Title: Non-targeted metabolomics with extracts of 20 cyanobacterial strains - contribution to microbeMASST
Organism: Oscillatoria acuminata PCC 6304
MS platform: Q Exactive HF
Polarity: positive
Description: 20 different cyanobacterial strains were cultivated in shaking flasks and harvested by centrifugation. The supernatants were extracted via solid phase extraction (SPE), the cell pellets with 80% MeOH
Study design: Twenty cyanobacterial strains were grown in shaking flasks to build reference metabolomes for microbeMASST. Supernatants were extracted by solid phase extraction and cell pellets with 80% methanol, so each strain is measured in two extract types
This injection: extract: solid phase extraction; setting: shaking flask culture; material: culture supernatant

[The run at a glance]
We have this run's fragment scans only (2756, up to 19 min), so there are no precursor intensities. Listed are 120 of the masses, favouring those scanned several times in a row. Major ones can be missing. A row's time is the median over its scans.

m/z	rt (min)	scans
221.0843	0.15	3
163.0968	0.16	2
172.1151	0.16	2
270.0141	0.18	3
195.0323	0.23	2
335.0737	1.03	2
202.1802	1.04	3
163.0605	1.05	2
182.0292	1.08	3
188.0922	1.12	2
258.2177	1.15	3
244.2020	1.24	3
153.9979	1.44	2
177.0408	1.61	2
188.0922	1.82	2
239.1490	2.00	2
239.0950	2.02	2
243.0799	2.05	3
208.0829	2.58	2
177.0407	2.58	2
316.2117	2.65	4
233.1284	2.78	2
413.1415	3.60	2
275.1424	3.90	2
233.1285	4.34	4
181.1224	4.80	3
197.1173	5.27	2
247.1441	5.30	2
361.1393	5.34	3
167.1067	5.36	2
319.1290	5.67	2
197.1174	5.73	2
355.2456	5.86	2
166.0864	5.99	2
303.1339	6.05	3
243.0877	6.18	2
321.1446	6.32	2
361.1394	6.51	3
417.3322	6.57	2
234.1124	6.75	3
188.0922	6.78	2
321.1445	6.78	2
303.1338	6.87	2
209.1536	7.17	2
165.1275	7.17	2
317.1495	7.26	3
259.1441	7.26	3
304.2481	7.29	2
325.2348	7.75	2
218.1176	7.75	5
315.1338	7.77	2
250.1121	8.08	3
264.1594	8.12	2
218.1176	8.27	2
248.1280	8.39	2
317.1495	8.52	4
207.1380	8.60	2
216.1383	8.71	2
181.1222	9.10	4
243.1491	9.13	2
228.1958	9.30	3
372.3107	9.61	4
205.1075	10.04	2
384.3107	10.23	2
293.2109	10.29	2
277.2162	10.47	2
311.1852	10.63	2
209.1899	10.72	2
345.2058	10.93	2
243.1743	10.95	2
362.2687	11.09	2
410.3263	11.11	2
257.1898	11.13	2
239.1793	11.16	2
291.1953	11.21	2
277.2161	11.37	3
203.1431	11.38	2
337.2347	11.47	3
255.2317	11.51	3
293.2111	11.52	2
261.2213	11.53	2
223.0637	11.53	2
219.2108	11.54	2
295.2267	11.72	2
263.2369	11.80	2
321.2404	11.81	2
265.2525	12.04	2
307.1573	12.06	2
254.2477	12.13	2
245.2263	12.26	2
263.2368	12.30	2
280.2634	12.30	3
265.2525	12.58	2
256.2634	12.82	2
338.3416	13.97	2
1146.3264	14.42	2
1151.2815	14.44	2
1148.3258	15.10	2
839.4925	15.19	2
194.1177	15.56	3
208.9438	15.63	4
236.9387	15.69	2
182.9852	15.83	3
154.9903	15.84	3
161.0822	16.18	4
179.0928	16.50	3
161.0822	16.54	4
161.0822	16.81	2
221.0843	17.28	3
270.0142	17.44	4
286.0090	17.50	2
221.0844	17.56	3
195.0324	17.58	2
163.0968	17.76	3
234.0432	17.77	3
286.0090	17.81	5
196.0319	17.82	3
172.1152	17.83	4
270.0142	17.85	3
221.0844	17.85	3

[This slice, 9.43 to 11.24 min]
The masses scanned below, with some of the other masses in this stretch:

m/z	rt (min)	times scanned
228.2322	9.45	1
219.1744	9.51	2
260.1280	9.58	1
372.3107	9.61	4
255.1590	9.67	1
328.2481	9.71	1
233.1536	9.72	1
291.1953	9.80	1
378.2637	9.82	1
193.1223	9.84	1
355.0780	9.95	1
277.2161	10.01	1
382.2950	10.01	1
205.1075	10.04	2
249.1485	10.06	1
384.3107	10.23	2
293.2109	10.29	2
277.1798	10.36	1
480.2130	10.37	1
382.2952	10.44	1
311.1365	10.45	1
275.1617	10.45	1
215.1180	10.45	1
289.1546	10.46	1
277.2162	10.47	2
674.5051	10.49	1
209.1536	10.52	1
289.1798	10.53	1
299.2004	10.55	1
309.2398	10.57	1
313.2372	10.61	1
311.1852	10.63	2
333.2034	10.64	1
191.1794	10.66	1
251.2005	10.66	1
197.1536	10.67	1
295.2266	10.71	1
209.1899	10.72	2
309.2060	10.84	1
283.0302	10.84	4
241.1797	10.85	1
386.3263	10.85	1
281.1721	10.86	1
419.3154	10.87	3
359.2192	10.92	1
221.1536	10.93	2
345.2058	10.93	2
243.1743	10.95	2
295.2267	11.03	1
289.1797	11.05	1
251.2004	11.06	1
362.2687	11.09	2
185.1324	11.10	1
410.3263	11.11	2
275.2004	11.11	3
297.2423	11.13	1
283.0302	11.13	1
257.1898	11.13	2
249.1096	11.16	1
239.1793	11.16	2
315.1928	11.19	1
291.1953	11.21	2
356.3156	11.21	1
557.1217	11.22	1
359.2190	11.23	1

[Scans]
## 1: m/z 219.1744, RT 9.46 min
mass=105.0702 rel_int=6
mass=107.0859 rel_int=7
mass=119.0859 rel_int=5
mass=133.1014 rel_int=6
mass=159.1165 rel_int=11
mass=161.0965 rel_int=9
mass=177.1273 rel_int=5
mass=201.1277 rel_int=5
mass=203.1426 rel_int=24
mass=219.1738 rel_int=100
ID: Composition C15H23O+; not identified further.
Peak assignments: m/z 219.1738 C15H23O+ precursor | m/z 177.1273 C12H17O+ (loss of C3H6) | m/z 161.0965 C11H13O+ (loss of C4H10) | m/z 159.1165 C12H15+ (loss of C3H8O) | m/z 133.1014 C10H13+ (loss of C5H10O) | m/z 119.0859 C9H11+ (loss of C6H12O) | m/z 107.0859 C8H11+ (loss of C7H12O) | m/z 105.0702 C8H9+ (loss of C7H14O)

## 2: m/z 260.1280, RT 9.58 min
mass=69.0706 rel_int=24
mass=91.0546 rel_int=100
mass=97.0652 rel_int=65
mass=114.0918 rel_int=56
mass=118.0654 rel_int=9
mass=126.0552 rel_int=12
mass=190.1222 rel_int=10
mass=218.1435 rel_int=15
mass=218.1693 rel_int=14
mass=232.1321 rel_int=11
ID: Composition C15H18NO3+; not identified further.
Peak assignments: m/z 126.0552 C6H8NO2+ (loss of C9H10O) | m/z 118.0654 C8H8N+ (loss of C7H10O3) | m/z 114.0918 C6H12NO+ (loss of C9H6O2) | m/z 97.0652 C6H9O+ (loss of C9H9NO2) | m/z 91.0546 C7H7+ (loss of C8H11NO3) | m/z 69.0706 C5H9+ (loss of C10H9NO3)

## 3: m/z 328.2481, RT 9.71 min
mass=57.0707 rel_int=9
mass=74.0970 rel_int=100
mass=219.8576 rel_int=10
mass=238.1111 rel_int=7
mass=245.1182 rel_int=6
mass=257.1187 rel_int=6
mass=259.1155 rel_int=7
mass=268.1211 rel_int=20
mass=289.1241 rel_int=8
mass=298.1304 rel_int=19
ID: Best ion formula, uncertain: C18H34NO4+. A better scan would help confirm this.
Peak assignments: m/z 74.0970 C4H12N+ | m/z 57.0707 C4H9+

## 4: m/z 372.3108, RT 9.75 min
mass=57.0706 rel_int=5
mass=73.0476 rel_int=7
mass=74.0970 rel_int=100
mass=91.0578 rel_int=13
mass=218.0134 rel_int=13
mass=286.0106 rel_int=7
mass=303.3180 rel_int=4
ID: Composition C21H42NO4+; not identified further.
Peak assignments: m/z 74.0970 C4H12N+ | m/z 57.0706 C4H9+

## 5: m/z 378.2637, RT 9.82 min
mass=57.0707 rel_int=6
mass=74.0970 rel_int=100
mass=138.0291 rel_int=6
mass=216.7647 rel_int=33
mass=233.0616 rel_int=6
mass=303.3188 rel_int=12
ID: Tentatively Dihydroactinidiolide, CC1(C)CCCC2(C)OC(=O)C=C12 (C11H16O2, [2M+NH4]+). This ion alone may not settle the call.
Peak assignments: m/z 74.0970 C4H12N+ | m/z 57.0707 C4H9+

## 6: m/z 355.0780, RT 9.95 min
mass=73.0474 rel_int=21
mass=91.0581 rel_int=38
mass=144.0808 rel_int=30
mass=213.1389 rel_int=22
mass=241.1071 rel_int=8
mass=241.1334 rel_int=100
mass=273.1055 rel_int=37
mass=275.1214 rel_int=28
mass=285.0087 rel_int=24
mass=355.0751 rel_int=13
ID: Neutral losses: SO3 to 275.1214. Small ions: 144.0808 C10H10N+. Formula: undetermined. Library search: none.

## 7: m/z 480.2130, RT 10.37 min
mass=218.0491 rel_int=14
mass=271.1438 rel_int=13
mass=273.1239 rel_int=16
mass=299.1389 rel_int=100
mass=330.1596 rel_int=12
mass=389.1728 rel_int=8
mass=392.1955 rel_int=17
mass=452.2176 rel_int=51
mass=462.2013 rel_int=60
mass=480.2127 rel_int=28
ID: C26H30N3O6+; most likely C26H29N3O6 as [M+H]+. No structure assigned.

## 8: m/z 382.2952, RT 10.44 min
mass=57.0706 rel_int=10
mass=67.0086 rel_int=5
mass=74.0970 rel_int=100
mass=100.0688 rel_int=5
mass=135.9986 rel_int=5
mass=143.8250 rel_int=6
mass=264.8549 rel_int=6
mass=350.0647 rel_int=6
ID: Composition C22H40NO4+; not identified further.
Peak assignments: m/z 57.0706 C4H9+

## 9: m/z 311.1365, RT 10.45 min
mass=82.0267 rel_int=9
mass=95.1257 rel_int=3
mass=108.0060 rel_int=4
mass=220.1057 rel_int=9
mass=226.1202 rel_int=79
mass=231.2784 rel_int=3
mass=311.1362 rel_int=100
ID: Best ion formula, uncertain: C16H20N2NaO3+.
Peak assignments: m/z 311.1362 C16H20N2NaO3+ precursor | m/z 226.1202 C13H17NNaO+ (loss of C3H3NO2) | m/z 108.0060 C3H3NNaO2+ | m/z 82.0267 C2H5NNaO+

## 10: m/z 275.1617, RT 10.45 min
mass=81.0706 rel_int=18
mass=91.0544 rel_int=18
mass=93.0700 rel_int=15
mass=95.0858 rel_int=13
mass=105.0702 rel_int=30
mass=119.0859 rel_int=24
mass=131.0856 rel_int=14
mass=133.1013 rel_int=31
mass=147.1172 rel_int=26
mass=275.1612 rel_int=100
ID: Best ion formula, uncertain: C15H24NaO3+. A better scan would help confirm this.
Peak assignments: m/z 275.1612 C15H24NaO3+ precursor | m/z 147.1172 C11H15+ (loss of C4H9NaO3) | m/z 133.1013 C10H13+ (loss of C5H11NaO3) | m/z 131.0856 C10H11+ | m/z 119.0859 C9H11+ (loss of C6H13NaO3) | m/z 105.0702 C8H9+ (loss of C7H15NaO3) | m/z 95.0858 C7H11+ (loss of C8H13NaO3) | m/z 93.0700 C7H9+ (loss of C8H15NaO3) | m/z 91.0544 C7H7+ (loss of C8H17NaO3) | m/z 81.0706 C6H9+ (loss of C9H15NaO3)

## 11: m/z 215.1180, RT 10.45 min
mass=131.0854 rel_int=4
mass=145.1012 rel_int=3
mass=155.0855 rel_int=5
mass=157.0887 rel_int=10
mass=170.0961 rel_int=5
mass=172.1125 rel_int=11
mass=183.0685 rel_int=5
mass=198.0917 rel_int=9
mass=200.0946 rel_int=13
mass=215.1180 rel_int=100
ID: Best ion formula, uncertain: C13H15N2O+.
Peak assignments: m/z 215.1180 C13H15N2O+ precursor | m/z 200.0946 C12H12N2O+• | m/z 198.0917 C13H12NO+ (loss of NH3) | m/z 183.0685 C12H9NO+• | m/z 172.1125 C12H14N+ (loss of HNCO) | m/z 170.0961 C12H12N+ (loss of CH3NO) | m/z 157.0887 C11H11N+• | m/z 155.0855 C12H11+ (loss of CH4N2O) | m/z 145.1012 C11H13+ (loss of C2H2N2O) | m/z 131.0854 C10H11+ (loss of C3H4N2O)

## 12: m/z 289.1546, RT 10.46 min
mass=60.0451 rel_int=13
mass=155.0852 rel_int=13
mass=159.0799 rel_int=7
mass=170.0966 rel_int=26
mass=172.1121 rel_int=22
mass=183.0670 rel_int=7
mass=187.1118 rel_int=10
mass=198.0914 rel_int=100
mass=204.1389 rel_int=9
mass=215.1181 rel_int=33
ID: Best ion formula, uncertain: C16H21N2O3+.
Peak assignments: m/z 215.1181 C13H15N2O+ (loss of C3H6O2) | m/z 204.1389 C13H18NO+ (loss of C3H3NO2) | m/z 198.0914 C13H12NO+ (loss of C3H9NO2) | m/z 187.1118 C13H15O+ (loss of C3H6N2O2) | m/z 172.1121 C12H14N+ (loss of C4H7NO3) | m/z 170.0966 C12H12N+ (loss of C4H9NO3) | m/z 159.0799 C11H11O+ (loss of C5H10N2O2) | m/z 155.0852 C12H11+ (loss of C4H10N2O3) | m/z 60.0451 C2H6NO+

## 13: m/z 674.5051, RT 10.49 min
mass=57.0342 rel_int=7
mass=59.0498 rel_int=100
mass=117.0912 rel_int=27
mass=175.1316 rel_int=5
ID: [M+NH4]+ of C33H68O12: PPG (11), CC(O)COC(C)COC(C)COC(C)COC(C)COC(C)COC(C)COC(C)COC(C)COC(C)COC(C)CO.
Peak assignments: m/z 117.0912 C6H13O2+ | m/z 59.0498 C3H7O+ | m/z 57.0342 C3H5O+
Possible structures for C33H68O12 [M+NH4]+ (probability): 0.93 PPG (11), CC(O)COC(C)COC(C)COC(C)COC(C)COC(C)COC(C)COC(C)COC(C)COC(C)COC(C)CO | 0.07 none of these

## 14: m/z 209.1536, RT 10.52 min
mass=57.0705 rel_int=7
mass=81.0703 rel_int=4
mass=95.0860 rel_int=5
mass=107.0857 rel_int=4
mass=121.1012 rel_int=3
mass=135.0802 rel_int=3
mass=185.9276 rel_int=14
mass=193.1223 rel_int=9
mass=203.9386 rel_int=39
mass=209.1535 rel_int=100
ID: Composition C13H21O2+; not identified further. A better scan would help confirm this.

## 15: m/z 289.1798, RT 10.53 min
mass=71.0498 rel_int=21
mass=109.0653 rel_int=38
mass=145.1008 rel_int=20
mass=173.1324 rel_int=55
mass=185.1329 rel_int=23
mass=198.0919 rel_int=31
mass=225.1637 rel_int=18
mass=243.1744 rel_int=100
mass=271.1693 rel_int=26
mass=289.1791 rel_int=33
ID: Composition C18H25O3+; not identified further.
Peak assignments: m/z 289.1791 C18H25O3+ precursor | m/z 271.1693 C18H23O2+ (loss of H2O) | m/z 243.1744 C17H23O+ (loss of CH2O2) | m/z 225.1637 C17H21+ (loss of CH2O2 + H2O) | m/z 185.1329 C14H17+ (loss of C4H8O3) | m/z 173.1324 C13H17+ (loss of C5H8O3) | m/z 145.1008 C11H13+ (loss of C7H12O3) | m/z 109.0653 C7H9O+ (loss of C11H16O2) | m/z 71.0498 C4H7O+
Possible structures for C18H24O3 [M+H]+ (probability): 0.06 CC1CCC2C3=C1C(=O)OC3C1(C)CC(=O)CC1CC2C | 0.04 CC1C=C2C3C(CCC2(C)C)OC(=O)C32CCC(=O)C12C | 0.90 none of these

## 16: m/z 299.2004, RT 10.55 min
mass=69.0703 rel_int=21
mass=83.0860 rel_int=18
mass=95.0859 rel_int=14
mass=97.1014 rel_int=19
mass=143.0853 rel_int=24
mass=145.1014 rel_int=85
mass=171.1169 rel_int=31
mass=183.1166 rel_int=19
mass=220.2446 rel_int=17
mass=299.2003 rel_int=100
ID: Tentatively CC(C)(O)c1ccc2c(c1)CCC1C(C)(C(=O)O)CCCC21C (C20H28O3, [M+H-H2O]+).
Peak assignments: m/z 299.2003 C20H27O2+ precursor | m/z 183.1166 C14H15+ (loss of C6H12O2) | m/z 171.1169 C13H15+ (loss of C7H12O2) | m/z 145.1014 C11H13+ (loss of C9H14O2) | m/z 143.0853 C11H11+ (loss of C9H16O2) | m/z 97.1014 C7H13+ | m/z 95.0859 C7H11+ | m/z 83.0860 C6H11+ | m/z 69.0703 C5H9+
Possible structures for C20H28O3 [M+H-H2O]+ (probability): 0.69 CC(C)(O)c1ccc2c(c1)CCC1C(C)(C(=O)O)CCCC21C | 0.31 none of these

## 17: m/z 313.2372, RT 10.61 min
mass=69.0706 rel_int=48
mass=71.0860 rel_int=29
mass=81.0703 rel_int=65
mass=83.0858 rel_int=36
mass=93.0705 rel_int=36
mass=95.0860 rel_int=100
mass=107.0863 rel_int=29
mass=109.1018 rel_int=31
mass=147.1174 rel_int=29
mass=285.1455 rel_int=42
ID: C18H33O4+; most likely C18H32O4 as [M+H]+. No structure assigned.
Peak assignments: m/z 147.1174 C11H15+ | m/z 109.1018 C8H13+ | m/z 107.0863 C8H11+ | m/z 95.0860 C7H11+ | m/z 93.0705 C7H9+ | m/z 83.0858 C6H11+ | m/z 81.0703 C6H9+ | m/z 71.0860 C5H11+ | m/z 69.0706 C5H9+

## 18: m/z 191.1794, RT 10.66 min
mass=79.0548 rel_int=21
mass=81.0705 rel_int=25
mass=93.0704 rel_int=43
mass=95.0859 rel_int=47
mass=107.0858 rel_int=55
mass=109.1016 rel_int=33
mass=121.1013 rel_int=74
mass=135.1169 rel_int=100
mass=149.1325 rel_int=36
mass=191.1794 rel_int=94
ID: Composition C14H23+; not identified further.
Peak assignments: m/z 191.1794 C14H23+ precursor | m/z 149.1325 C11H17+ (loss of C3H6) | m/z 135.1169 C10H15+ (loss of C4H8) | m/z 121.1013 C9H13+ (loss of C5H10) | m/z 109.1016 C8H13+ (loss of C6H10) | m/z 107.0858 C8H11+ (loss of C6H12) | m/z 95.0859 C7H11+ (loss of C7H12) | m/z 93.0704 C7H9+ (loss of C7H14) | m/z 81.0705 C6H9+ (loss of C8H14) | m/z 79.0548 C6H7+ (loss of C8H16)

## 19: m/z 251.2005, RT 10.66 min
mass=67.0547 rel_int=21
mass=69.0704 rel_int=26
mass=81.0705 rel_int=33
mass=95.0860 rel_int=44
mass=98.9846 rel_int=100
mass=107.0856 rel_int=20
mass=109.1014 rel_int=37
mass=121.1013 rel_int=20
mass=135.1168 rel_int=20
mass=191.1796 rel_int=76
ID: Tentatively Sclareolide, CC1(C)CCCC2(C)C1CCC1(C)OC(=O)CC12 (C16H26O2, [M+H]+).
Peak assignments: m/z 191.1796 C14H23+ (loss of C2H4O2) | m/z 135.1168 C10H15+ (loss of C6H12O2) | m/z 121.1013 C9H13+ (loss of C7H14O2) | m/z 109.1014 C8H13+ (loss of C8H14O2) | m/z 107.0856 C8H11+ (loss of C8H16O2) | m/z 95.0860 C7H11+ (loss of C9H16O2) | m/z 81.0705 C6H9+ (loss of C10H18O2) | m/z 69.0704 C5H9+ (loss of C11H18O2) | m/z 67.0547 C5H7+ (loss of C11H20O2)
Possible structures for C16H26O2 [M+H]+ (probability): 0.62 Sclareolide, CC1(C)CCCC2(C)C1CCC1(C)OC(=O)CC12 | 0.07 CC1CCC2C(C)(C)CCCC23OC(=O)CC13C | 0.06 CC1CC2C(C)(C)CCCC2(C)C2CC(=O)OC12 | 0.05 CC1CCC2C(C)(C)CCCC23CC(=O)OC13C | 0.03 CC1CCCC2(C)C1CCC(C)C21CCC(=O)O1 | 0.17 none of these

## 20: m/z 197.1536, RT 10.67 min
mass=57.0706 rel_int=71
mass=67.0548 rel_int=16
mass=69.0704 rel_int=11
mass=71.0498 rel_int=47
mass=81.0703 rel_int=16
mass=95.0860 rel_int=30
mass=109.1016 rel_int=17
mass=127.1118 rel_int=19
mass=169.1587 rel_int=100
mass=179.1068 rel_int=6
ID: Composition C12H21O2+; not identified further.
Peak assignments: m/z 169.1587 C11H21O+ (loss of CO) | m/z 127.1118 C8H15O+ (loss of C4H6O) | m/z 109.1016 C8H13+ (loss of C4H8O2) | m/z 95.0860 C7H11+ (loss of C5H10O2) | m/z 81.0703 C6H9+ (loss of C6H12O2) | m/z 71.0498 C4H7O+ (loss of C8H14O) | m/z 69.0704 C5H9+ (loss of C7H12O2) | m/z 67.0548 C5H7+ (loss of C7H14O2) | m/z 57.0706 C4H9+ (loss of C8H12O2)

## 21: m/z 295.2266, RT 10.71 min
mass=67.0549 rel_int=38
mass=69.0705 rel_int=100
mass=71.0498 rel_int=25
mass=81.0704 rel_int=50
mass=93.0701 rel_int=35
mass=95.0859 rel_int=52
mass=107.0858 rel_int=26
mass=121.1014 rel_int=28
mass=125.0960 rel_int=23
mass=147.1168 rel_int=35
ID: Composition C18H31O3+; not identified further.
Peak assignments: m/z 147.1168 C11H15+ (loss of C7H16O3) | m/z 125.0960 C8H13O+ (loss of C10H18O2) | m/z 121.1014 C9H13+ (loss of C9H18O3) | m/z 107.0858 C8H11+ (loss of C10H20O3) | m/z 95.0859 C7H11+ | m/z 93.0701 C7H9+ | m/z 81.0704 C6H9+ | m/z 71.0498 C4H7O+ | m/z 69.0705 C5H9+ | m/z 67.0549 C5H7+

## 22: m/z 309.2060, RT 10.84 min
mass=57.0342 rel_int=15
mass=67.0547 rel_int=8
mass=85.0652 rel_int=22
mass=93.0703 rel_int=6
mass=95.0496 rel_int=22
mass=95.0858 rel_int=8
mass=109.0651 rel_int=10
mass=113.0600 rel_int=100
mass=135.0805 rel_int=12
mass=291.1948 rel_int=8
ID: Composition C18H29O4+; not identified further.
Peak assignments: m/z 135.0805 C9H11O+ (loss of C9H18O3) | m/z 113.0600 C6H9O2+ (loss of C12H20O2) | m/z 109.0651 C7H9O+ | m/z 95.0858 C7H11+ | m/z 95.0496 C6H7O+ | m/z 93.0703 C7H9+ | m/z 85.0652 C5H9O+ | m/z 67.0547 C5H7+ | m/z 57.0342 C3H5O+

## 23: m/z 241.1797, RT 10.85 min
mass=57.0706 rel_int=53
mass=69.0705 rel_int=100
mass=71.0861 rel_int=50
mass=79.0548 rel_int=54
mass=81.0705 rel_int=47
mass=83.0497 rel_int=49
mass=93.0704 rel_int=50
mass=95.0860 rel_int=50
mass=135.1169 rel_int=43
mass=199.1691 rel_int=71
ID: Composition C14H25O3+; not identified further.
Peak assignments: m/z 199.1691 C12H23O2+ (loss of C2H2O) | m/z 135.1169 C10H15+ (loss of C4H10O3) | m/z 95.0860 C7H11+ (loss of C7H14O3) | m/z 93.0704 C7H9+ (loss of C7H16O3) | m/z 83.0497 C5H7O+ (loss of C9H18O2) | m/z 81.0705 C6H9+ (loss of C8H16O3) | m/z 79.0548 C6H7+ (loss of C8H18O3) | m/z 71.0861 C5H11+ (loss of C9H14O3) | m/z 69.0705 C5H9+ (loss of C9H16O3) | m/z 57.0706 C4H9+ (loss of C10H16O3)
Possible structures for C14H26O4 [M+H-H2O]+ (probability): 0.10 CCCCCCCCCC(=O)CC(O)CC(=O)O (in silico) | 0.90 none of these

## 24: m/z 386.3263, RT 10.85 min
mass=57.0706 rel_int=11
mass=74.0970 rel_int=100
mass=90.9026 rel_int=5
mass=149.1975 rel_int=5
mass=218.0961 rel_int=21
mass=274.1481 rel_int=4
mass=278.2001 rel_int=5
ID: Composition C22H44NO4+; not identified further.
Peak assignments: m/z 74.0970 C4H12N+ | m/z 57.0706 C4H9+

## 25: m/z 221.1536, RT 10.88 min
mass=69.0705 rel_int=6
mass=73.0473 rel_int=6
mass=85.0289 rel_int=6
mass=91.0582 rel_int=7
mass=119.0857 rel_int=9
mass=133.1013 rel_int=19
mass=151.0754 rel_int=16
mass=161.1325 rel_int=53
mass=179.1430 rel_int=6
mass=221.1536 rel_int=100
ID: Composition C14H21O2+; not identified further.
Peak assignments: m/z 221.1536 C14H21O2+ precursor | m/z 179.1430 C12H19O+ (loss of C2H2O) | m/z 161.1325 C12H17+ (loss of C2H4O2) | m/z 151.0754 C9H11O2+ (loss of C5H10) | m/z 133.1013 C10H13+ (loss of C4H8O2) | m/z 119.0857 C9H11+ (loss of C5H10O2) | m/z 85.0289 C4H5O2+ (loss of C10H16) | m/z 69.0705 C5H9+ (loss of C9H12O2)

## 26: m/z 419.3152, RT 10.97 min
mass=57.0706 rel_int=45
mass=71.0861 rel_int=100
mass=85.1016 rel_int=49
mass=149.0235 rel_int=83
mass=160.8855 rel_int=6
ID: Tentative formulas, best first: C26H43O4+ 0.79. Under C26H43O4+: fragment formulas: 149.0235 C8H5O3+, 85.1016 C6H13+, 71.0861 C5H11+, 57.0706 C4H9+. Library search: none.

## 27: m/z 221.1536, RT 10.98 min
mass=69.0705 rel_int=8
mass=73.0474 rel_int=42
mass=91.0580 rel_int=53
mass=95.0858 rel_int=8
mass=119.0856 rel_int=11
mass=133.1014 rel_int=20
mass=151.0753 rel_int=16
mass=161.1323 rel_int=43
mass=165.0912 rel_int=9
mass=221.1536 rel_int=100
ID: Composition C14H21O2+; not identified further.
Peak assignments: m/z 221.1536 C14H21O2+ precursor | m/z 165.0912 C10H13O2+ (loss of C4H8) | m/z 161.1323 C12H17+ (loss of C2H4O2) | m/z 151.0753 C9H11O2+ (loss of C5H10) | m/z 133.1014 C10H13+ (loss of C4H8O2) | m/z 119.0856 C9H11+ (loss of C5H10O2) | m/z 95.0858 C7H11+ (loss of C7H10O2) | m/z 69.0705 C5H9+ (loss of C9H12O2)

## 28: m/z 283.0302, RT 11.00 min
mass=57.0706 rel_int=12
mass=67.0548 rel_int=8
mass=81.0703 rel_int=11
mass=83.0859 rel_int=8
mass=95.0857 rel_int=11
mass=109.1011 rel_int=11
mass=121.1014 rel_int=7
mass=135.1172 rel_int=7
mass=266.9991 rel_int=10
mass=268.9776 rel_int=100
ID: Likely inorganic or metal-containing ion. A better scan would help confirm this.

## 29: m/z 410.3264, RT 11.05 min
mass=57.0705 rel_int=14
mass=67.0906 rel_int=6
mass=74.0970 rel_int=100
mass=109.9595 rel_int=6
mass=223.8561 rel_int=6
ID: Composition C24H44NO4+; not identified further.
Peak assignments: m/z 74.0970 C4H12N+ | m/z 57.0705 C4H9+

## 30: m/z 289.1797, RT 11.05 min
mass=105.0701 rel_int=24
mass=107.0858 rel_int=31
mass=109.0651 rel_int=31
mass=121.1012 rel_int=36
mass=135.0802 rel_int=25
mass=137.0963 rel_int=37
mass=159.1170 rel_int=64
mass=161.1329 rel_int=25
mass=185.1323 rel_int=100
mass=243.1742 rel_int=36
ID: Composition C18H25O3+; not identified further.
Peak assignments: m/z 243.1742 C17H23O+ (loss of CH2O2) | m/z 185.1323 C14H17+ (loss of C4H8O3) | m/z 161.1329 C12H17+ (loss of C6H8O3) | m/z 159.1170 C12H15+ (loss of C6H10O3) | m/z 137.0963 C9H13O+ (loss of C9H12O2) | m/z 135.0802 C9H11O+ (loss of C9H14O2) | m/z 121.1012 C9H13+ (loss of C9H12O3) | m/z 109.0651 C7H9O+ (loss of C11H16O2) | m/z 107.0858 C8H11+ (loss of C10H14O3) | m/z 105.0701 C8H9+ (loss of C10H16O3)
Possible structures for C18H24O3 [M+H]+ (probability): 0.10 CC(=O)C=CC=C(C)C=CC1=C(C)CCCC1(C)C(=O)O (in silico) | 0.05 CC1C=C2C3C(CCC2(C)C)OC(=O)C32CCC(=O)C12C | 0.85 none of these

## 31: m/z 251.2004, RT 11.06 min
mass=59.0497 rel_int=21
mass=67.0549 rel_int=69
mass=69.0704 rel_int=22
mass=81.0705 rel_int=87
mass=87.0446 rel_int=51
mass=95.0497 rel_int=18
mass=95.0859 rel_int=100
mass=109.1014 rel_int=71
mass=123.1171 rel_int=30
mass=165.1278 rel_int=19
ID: Composition C16H27O2+; not identified further.
Peak assignments: m/z 165.1278 C11H17O+ (loss of C5H10O) | m/z 123.1171 C9H15+ (loss of C7H12O2) | m/z 109.1014 C8H13+ (loss of C8H14O2) | m/z 95.0859 C7H11+ (loss of C9H16O2) | m/z 95.0497 C6H7O+ (loss of C10H20O) | m/z 87.0446 C4H7O2+ (loss of C12H20) | m/z 81.0705 C6H9+ (loss of C10H18O2) | m/z 69.0704 C5H9+ (loss of C11H18O2) | m/z 67.0549 C5H7+ (loss of C11H20O2) | m/z 59.0497 C3H7O+ (loss of C13H20O)

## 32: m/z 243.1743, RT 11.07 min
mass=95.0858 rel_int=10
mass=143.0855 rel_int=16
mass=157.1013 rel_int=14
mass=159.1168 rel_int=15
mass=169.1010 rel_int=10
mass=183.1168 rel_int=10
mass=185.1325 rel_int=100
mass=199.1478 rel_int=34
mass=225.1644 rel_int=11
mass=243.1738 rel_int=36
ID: Composition C17H23O+; not identified further. Possibly formed in the source.
Peak assignments: m/z 243.1738 C17H23O+ precursor | m/z 225.1644 C17H21+ (loss of H2O) | m/z 199.1478 C15H19+ (loss of C2H4O) | m/z 185.1325 C14H17+ (loss of C3H6O) | m/z 183.1168 C14H15+ (loss of C3H8O) | m/z 169.1010 C13H13+ (loss of C4H10O) | m/z 159.1168 C12H15+ (loss of C5H8O) | m/z 157.1013 C12H13+ (loss of C5H10O) | m/z 143.0855 C11H11+ (loss of C6H12O) | m/z 95.0858 C7H11+ (loss of C10H12O)

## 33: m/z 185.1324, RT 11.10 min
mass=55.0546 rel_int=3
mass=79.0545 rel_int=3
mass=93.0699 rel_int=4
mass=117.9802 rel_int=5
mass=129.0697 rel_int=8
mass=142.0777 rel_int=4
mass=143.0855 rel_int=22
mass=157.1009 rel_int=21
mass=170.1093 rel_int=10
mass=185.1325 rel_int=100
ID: Composition C14H17+; not identified further. Possibly formed in the source.
Peak assignments: m/z 185.1325 C14H17+ precursor | m/z 170.1093 C13H14+• | m/z 157.1009 C12H13+ (loss of C2H4) | m/z 143.0855 C11H11+ (loss of C3H6) | m/z 142.0777 C11H10+• | m/z 129.0697 C10H9+ (loss of C4H8) | m/z 93.0699 C7H9+ (loss of C7H8) | m/z 79.0545 C6H7+ (loss of C8H10) | m/z 55.0546 C4H7+ (loss of C10H10)

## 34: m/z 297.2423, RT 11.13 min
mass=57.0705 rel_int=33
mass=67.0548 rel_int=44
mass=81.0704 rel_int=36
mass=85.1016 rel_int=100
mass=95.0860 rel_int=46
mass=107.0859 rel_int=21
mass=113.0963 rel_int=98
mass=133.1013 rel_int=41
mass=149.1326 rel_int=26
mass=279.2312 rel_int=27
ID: Composition C18H33O3+; not identified further.
Peak assignments: m/z 149.1326 C11H17+ (loss of C7H16O3) | m/z 133.1013 C10H13+ | m/z 113.0963 C7H13O+ (loss of C11H20O2) | m/z 107.0859 C8H11+ (loss of C10H22O3) | m/z 95.0860 C7H11+ | m/z 85.1016 C6H13+ | m/z 81.0704 C6H9+ | m/z 67.0548 C5H7+ | m/z 57.0705 C4H9+

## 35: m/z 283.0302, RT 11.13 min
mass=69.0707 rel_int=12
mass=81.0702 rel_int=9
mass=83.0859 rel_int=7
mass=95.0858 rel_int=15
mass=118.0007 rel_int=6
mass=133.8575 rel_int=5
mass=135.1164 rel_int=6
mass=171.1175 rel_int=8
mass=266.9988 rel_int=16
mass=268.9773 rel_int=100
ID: Small ions: 81.0702 C6H9+. Formula: undetermined. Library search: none.

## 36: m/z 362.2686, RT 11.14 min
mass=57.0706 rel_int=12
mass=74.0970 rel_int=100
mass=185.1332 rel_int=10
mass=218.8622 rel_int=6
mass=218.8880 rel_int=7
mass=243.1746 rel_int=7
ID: Composition C22H36NO3+; not identified further.
Peak assignments: m/z 243.1746 C17H23O+ (loss of C5H13NO2) | m/z 185.1332 C14H17+ (loss of C8H19NO3) | m/z 74.0970 C4H12N+ | m/z 57.0706 C4H9+

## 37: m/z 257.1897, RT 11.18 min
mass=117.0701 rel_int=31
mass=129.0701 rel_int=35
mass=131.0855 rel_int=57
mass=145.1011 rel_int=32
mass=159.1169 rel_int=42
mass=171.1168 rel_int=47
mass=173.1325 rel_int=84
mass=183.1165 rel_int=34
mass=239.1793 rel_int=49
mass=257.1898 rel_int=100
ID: Composition C18H25O+; not identified further.
Peak assignments: m/z 257.1898 C18H25O+ precursor | m/z 239.1793 C18H23+ (loss of H2O) | m/z 183.1165 C14H15+ (loss of C4H10O) | m/z 173.1325 C13H17+ (loss of C5H8O) | m/z 171.1168 C13H15+ (loss of C5H10O) | m/z 159.1169 C12H15+ (loss of C6H10O) | m/z 145.1011 C11H13+ (loss of C7H12O) | m/z 131.0855 C10H11+ (loss of C8H14O) | m/z 129.0701 C10H9+ (loss of C8H16O) | m/z 117.0701 C9H9+ (loss of C9H16O)

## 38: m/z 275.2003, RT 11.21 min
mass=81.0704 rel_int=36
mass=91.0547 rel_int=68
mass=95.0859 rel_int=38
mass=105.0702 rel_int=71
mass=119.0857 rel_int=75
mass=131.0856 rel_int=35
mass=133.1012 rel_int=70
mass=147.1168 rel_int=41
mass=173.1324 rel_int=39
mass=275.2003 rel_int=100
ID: Composition C18H27O2+; not identified further.
Peak assignments: m/z 275.2003 C18H27O2+ precursor | m/z 173.1324 C13H17+ (loss of C5H10O2) | m/z 147.1168 C11H15+ (loss of C7H12O2) | m/z 133.1012 C10H13+ (loss of C8H14O2) | m/z 131.0856 C10H11+ (loss of C8H16O2) | m/z 119.0857 C9H11+ (loss of C9H16O2) | m/z 105.0702 C8H9+ (loss of C10H18O2) | m/z 95.0859 C7H11+ (loss of C11H16O2) | m/z 91.0547 C7H7+ (loss of C11H20O2) | m/z 81.0704 C6H9+ (loss of C12H18O2)

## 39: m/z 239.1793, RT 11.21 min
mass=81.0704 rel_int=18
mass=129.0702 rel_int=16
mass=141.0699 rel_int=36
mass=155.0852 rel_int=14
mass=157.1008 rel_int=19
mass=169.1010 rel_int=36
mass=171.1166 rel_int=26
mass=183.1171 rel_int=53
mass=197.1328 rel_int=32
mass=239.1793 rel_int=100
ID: Composition C18H23+; not identified further.
Peak assignments: m/z 239.1793 C18H23+ precursor | m/z 197.1328 C15H17+ (loss of C3H6) | m/z 183.1171 C14H15+ (loss of C4H8) | m/z 171.1166 C13H15+ (loss of C5H8) | m/z 169.1010 C13H13+ (loss of C5H10) | m/z 157.1008 C12H13+ (loss of C6H10) | m/z 155.0852 C12H11+ (loss of C6H12) | m/z 141.0699 C11H9+ (loss of C7H14) | m/z 129.0702 C10H9+ (loss of C8H14) | m/z 81.0704 C6H9+ (loss of C12H14)

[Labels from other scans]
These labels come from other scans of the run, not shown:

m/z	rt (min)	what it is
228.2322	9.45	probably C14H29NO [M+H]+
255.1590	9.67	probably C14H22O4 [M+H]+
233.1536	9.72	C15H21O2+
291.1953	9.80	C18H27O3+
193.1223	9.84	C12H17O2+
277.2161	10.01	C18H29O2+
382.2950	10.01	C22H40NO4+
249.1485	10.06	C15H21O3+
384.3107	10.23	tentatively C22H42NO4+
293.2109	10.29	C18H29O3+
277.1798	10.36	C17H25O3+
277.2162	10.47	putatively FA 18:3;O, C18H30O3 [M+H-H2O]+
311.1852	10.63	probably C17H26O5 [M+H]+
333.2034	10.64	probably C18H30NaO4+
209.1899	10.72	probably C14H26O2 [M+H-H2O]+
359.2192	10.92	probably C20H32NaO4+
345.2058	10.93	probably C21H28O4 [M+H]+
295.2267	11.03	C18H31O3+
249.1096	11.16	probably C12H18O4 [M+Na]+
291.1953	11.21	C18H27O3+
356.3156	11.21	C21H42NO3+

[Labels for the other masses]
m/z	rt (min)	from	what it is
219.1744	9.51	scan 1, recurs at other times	C15H23O+ (perhaps background, or a peak's tail)
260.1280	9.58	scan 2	C15H18NO3+
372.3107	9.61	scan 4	C21H42NO4+
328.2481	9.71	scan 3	tentatively C18H34NO4+
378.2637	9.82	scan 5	tentatively Dihydroactinidiolide, C11H16O2 [2M+NH4]+
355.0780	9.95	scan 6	unlabelled
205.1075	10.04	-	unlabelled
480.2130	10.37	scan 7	probably C26H29N3O6 [M+H]+
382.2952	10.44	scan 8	C22H40NO4+
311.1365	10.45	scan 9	tentatively C16H20N2NaO3+
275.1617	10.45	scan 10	tentatively C15H24NaO3+
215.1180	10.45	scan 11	tentatively C13H15N2O+
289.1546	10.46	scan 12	tentatively C16H21N2O3+
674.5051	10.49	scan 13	PPG (11), C33H68O12 [M+NH4]+, usually a lab contaminant
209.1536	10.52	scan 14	probably C13H21O2+
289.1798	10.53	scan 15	C18H25O3+
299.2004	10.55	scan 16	tentatively CC(C)(O)c1ccc2c(c1)CCC1C(C)(C(=O)O)CCCC21C, C20H28O3 [M+H-H2O]+
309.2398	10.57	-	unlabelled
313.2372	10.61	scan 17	probably C18H32O4 [M+H]+
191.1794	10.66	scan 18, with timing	probably [M+H-2H2O]+ of the molecule that gives 209.1899 (C14H26O2)
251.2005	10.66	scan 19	tentatively Sclareolide, C16H26O2 [M+H]+
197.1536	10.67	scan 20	C12H21O2+
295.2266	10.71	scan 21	C18H31O3+
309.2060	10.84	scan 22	C18H29O4+
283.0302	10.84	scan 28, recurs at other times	probably an inorganic or metal-containing ion (perhaps background, or a peak's tail)
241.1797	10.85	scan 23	C14H25O3+
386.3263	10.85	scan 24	C22H44NO4+
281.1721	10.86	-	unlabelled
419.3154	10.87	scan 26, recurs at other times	unlabelled (perhaps background, or a peak's tail)
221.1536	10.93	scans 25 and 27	C14H21O2+
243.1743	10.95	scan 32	C17H23O+
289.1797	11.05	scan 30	C18H25O3+
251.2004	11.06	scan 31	C16H27O2+
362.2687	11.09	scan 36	C22H36NO3+
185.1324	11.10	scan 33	C14H17+
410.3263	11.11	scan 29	C24H44NO4+
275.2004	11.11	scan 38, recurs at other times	C18H27O2+ (perhaps background, or a peak's tail)
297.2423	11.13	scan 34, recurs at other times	C18H33O3+ (perhaps background, or a peak's tail)
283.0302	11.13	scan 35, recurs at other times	unlabelled (perhaps background, or a peak's tail)
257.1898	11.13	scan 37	C18H25O+
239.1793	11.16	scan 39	C18H23+
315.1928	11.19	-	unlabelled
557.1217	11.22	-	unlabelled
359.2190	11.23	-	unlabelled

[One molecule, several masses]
- At 10.72 min, 2 masses probably come from one molecule, C14H26O2: 209.1899 [M+H-H2O]+ and 191.1794 [M+H-2H2O]+.